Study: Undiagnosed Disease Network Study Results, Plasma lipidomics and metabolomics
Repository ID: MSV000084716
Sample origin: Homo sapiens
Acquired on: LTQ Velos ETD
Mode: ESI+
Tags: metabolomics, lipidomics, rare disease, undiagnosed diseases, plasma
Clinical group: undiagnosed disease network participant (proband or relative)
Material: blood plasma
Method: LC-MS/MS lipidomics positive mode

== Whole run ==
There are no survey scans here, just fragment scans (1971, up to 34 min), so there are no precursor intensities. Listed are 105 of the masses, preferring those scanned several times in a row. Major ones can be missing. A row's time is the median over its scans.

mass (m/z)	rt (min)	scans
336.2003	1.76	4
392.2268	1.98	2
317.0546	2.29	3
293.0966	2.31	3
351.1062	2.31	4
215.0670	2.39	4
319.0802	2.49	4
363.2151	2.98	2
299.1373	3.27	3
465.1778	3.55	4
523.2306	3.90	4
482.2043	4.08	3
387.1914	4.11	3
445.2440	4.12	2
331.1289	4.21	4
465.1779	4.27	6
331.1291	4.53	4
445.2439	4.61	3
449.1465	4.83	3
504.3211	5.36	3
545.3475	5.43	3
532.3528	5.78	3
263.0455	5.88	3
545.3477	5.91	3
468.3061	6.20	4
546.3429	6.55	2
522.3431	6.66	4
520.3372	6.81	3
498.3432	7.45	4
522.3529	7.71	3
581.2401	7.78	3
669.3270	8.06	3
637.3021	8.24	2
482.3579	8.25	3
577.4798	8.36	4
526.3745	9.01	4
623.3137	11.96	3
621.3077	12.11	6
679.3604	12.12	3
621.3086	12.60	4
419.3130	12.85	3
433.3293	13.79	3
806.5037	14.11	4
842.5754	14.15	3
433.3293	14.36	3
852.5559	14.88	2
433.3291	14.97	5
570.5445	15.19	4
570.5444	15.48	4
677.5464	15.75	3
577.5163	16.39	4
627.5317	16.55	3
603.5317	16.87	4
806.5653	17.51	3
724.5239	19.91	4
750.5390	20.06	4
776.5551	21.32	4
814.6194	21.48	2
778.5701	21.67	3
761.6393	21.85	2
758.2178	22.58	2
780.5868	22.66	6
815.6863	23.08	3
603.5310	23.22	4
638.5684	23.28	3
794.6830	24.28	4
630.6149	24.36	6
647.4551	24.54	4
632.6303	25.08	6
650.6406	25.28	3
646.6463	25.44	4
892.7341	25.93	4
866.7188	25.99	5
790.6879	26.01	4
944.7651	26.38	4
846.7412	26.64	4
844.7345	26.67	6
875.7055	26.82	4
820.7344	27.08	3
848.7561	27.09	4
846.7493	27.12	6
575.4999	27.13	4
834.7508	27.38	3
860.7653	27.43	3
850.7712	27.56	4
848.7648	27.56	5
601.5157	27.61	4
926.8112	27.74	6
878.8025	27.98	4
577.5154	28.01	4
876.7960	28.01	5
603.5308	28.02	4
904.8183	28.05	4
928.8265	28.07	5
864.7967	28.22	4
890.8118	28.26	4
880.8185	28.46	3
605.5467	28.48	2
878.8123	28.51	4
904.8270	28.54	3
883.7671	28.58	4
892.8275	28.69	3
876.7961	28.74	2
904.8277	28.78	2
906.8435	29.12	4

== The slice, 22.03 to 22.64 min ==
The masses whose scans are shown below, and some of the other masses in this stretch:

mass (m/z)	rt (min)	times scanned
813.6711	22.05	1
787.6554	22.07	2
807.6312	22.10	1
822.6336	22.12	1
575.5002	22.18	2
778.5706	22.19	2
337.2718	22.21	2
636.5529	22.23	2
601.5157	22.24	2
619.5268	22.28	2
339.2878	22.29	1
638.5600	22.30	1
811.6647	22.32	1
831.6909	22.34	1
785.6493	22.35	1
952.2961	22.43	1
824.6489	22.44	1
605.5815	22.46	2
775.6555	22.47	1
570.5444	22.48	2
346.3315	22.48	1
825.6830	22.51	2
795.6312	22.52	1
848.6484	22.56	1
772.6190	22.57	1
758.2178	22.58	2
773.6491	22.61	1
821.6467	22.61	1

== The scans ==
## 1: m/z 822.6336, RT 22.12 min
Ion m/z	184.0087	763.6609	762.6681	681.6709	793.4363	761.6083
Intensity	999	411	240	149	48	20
Best ion formula, uncertain: C48H89NO7P+. A better scan would help confirm this.

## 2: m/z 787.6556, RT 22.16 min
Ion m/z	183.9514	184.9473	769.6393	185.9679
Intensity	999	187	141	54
Best ion formula, uncertain: C45H90N2O6P+. The selected precursor is its M+2 isotope peak.

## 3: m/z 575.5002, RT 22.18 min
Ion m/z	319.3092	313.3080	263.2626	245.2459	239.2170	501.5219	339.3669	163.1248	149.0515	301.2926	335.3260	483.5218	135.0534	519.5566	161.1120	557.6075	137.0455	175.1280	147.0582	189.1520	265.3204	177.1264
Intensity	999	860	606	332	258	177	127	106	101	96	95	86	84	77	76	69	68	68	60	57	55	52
Best ion formula, uncertain: C37H67O4+. A better scan would help confirm this.

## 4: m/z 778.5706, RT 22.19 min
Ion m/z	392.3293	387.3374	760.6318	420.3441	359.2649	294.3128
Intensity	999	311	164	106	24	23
The ion is C45H81NO7P+. Likely class: Glycerophospholipids. A better scan would help confirm this.
Peaks: 392.3293 C28H42N+

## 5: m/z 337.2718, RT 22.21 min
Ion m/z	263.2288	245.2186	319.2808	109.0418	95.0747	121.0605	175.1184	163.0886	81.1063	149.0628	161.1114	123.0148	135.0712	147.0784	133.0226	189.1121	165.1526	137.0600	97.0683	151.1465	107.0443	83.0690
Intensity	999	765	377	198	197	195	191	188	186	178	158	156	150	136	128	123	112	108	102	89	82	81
Best ion formula, uncertain: C21H37O3+. Some main peaks are unassigned, so the spectrum may be mixed.

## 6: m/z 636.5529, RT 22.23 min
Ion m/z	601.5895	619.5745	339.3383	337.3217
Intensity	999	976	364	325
Best ion formula, uncertain: C39H74NO5+. A better scan would help confirm this. Some main peaks are unassigned, so the spectrum may be mixed.

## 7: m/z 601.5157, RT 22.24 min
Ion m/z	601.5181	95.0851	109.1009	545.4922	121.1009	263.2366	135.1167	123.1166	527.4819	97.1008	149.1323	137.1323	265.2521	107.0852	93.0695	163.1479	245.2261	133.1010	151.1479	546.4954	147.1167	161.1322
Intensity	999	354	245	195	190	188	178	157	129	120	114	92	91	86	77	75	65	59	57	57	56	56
Best ion formula, uncertain: C39H69O4+.
Peaks: 601.5181 precursor | 545.4922 C36H65O3+ (loss of C3H4O) | 527.4819 C36H63O2+ (loss of C3H6O2) | 265.2521 C18H33O+ | 263.2366 C18H31O+ | 245.2261 C18H29+ | 163.1479 C12H19+ | 161.1322 C12H17+ | 151.1479 C11H19+ | 149.1323 C11H17+ | 147.1167 C11H15+ | 137.1323 C10H17+ | 135.1167 C10H15+ | 133.1010 C10H13+ | 123.1166 C9H15+ | 121.1009 C9H13+ | 109.1009 C8H13+ | 107.0852 C8H11+ | 97.1008 C7H13+ | 95.0851 C7H11+ | 93.0695 C7H9+

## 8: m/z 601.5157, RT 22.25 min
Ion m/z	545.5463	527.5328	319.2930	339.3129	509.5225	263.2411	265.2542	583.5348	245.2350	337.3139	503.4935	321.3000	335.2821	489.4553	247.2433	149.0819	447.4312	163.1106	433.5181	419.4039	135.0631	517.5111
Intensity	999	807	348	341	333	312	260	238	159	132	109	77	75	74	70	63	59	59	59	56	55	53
Best ion formula, uncertain: C39H69O4+. Some main peaks are unassigned, so the spectrum may be mixed.

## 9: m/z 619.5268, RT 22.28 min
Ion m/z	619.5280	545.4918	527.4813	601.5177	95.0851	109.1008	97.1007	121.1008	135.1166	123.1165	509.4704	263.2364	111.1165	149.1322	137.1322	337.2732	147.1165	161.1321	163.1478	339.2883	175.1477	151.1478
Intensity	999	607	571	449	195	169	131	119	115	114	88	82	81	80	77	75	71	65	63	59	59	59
Likely formula C39H70O5 ([M+H]+, ion C39H71O5+).
Peaks: 619.5280 precursor | 601.5177 C39H69O4+ (loss of H2O) | 545.4918 C36H65O3+ (loss of C3H6O2) | 527.4813 C36H63O2+ (loss of C3H8O3) | 509.4704 C36H61O+ | 339.2883 C21H39O3+ | 337.2732 C21H37O3+ | 263.2364 C18H31O+ | 175.1477 C13H19+ | 163.1478 C12H19+ | 161.1321 C12H17+ | 151.1478 C11H19+ | 149.1322 C11H17+ | 147.1165 C11H15+ | 137.1322 C10H17+ | 135.1166 C10H15+ | 123.1165 C9H15+ | 121.1008 C9H13+ | 111.1165 C8H15+ | 109.1008 C8H13+ | 97.1007 C7H13+ | 95.0851 C7H11+

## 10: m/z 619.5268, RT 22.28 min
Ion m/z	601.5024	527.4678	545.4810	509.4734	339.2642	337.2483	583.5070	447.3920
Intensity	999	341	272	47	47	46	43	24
Best ion formula, uncertain: C39H71O5+. A better scan would help confirm this. Some main peaks are unassigned, so the spectrum may be mixed.

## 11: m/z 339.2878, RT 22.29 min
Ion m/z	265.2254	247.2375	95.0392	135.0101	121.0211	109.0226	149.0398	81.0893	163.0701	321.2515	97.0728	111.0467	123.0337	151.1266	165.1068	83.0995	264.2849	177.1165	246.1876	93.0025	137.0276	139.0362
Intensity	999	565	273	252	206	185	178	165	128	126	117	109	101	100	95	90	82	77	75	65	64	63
The ion is C21H39O3+. A better scan would help confirm this. Some main peaks are unassigned, so the spectrum may be mixed.

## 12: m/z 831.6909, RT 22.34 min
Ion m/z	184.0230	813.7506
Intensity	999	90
Best ion formula, uncertain: C47H96N2O7P+. A better scan would help confirm this.

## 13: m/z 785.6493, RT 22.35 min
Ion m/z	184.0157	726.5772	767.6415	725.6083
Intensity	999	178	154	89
Best ion formula, uncertain: C45H90N2O6P+.
Peaks: 767.6415 C45H88N2O5P+ (loss of H2O) | 726.5772 C42H81NO6P+ (loss of C3H9N) | 184.0157 C7H7NO3P+

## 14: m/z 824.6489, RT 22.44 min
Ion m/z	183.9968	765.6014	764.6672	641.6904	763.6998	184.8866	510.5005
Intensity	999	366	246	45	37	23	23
Best ion formula, uncertain: C48H91NO7P+. A better scan would help confirm this. Some main peaks are unassigned, so the spectrum may be mixed.

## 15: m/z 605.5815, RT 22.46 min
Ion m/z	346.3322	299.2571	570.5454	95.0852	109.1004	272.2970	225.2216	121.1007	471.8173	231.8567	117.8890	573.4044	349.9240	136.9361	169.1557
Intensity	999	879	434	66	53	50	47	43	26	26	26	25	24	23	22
Neutral losses: H2O + NH3 to 570.5454. Fragments with one fitting formula: 109.1004 C8H13+, 95.0852 C7H11+. No formula scored well. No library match.

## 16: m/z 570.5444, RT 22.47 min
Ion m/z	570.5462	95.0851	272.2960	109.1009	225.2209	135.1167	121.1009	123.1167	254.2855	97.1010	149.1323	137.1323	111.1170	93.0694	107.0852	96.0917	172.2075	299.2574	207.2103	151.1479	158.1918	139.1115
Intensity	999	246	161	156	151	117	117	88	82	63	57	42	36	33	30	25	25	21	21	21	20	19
Best ion formula, uncertain: C35H72NO4+. A better scan would help confirm this.
Peaks: 570.5462 precursor | 299.2574 C18H35O3+ | 225.2209 C15H29O+ | 207.2103 C15H27+ | 151.1479 C11H19+ | 149.1323 C11H17+ | 139.1115 C9H15O+ | 137.1323 C10H17+ | 135.1167 C10H15+ | 123.1167 C9H15+ | 121.1009 C9H13+ | 111.1170 C8H15+ | 109.1009 C8H13+ | 107.0852 C8H11+ | 97.1010 C7H13+ | 95.0851 C7H11+ | 93.0694 C7H9+

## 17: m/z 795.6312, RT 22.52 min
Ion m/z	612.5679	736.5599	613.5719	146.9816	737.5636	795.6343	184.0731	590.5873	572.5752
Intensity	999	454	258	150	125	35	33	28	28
Likely formula C44H89N2O6P ([M+Na]+, ion C44H89N2NaO6P+). Likely class: Sphingolipids.
Peaks: 795.6343 precursor | 736.5599 C41H80NNaO6P+ (loss of C3H9N) | 146.9816 C2H5NaO4P+

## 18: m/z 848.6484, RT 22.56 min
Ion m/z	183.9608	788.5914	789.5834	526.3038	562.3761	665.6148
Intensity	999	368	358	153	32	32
Best ion formula, uncertain: C50H91NO7P+. A better scan would help confirm this. Some main peaks are unassigned, so the spectrum may be mixed.

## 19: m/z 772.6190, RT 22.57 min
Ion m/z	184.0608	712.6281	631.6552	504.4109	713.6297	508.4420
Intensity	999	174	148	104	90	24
Likely the lipid PC O-36:2 (C44H86NO7P, [M+H]+). A better scan would help confirm this.
Peaks: 184.0608 C8H10NO4+

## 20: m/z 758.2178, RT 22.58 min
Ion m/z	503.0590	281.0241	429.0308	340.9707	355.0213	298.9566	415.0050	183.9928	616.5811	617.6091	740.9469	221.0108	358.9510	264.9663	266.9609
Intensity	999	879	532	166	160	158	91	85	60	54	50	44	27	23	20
Reads as siloxane background ion. A better scan would help confirm this.

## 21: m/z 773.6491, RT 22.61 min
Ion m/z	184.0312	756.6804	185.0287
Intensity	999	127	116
Likely the lipid SM 39:1;O2 (C44H89N2O6P, [M+H]+).

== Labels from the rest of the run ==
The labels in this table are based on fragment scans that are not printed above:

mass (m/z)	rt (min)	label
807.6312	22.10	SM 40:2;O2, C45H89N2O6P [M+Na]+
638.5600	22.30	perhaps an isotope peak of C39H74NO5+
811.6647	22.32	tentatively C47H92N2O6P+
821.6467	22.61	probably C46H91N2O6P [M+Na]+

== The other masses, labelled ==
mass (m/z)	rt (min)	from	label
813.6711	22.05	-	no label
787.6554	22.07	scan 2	perhaps an isotope peak of C45H90N2O6P+
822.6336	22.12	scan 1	tentatively C48H89NO7P+
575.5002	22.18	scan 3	tentatively C37H67O4+
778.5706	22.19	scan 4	probably C45H81NO7P+
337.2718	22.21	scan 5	tentatively C21H37O3+ (the spectrum may be mixed)
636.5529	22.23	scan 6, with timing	probably [M+NH4]+ of the molecule that gives 619.5268 (C39H70O5)
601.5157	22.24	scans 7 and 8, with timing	probably [M+H-H2O]+ of the molecule that gives 619.5268 (C39H70O5)
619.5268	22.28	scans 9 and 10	probably C39H70O5 [M+H]+
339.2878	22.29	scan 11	probably C21H39O3+ (the spectrum may be mixed)
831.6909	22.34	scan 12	tentatively C47H96N2O7P+
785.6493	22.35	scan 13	tentatively C45H90N2O6P+
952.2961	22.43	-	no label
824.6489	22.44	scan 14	tentatively C48H91NO7P+ (the spectrum may be mixed)
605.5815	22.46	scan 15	no label
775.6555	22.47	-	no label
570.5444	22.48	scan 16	tentatively C35H72NO4+
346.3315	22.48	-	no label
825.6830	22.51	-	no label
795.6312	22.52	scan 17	probably C44H89N2O6P [M+Na]+
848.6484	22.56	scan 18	tentatively C50H91NO7P+ (the spectrum may be mixed)
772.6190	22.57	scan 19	likely PC O-36:2, C44H86NO7P [M+H]+
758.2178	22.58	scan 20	probably a siloxane background ion
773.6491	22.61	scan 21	likely SM 39:1;O2, C44H89N2O6P [M+H]+

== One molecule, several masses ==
- At 22.28 min, 3 masses probably come from one molecule, C39H70O5: 619.5268 [M+H]+, 636.5529 [M+NH4]+ and 601.5157 [M+H-H2O]+.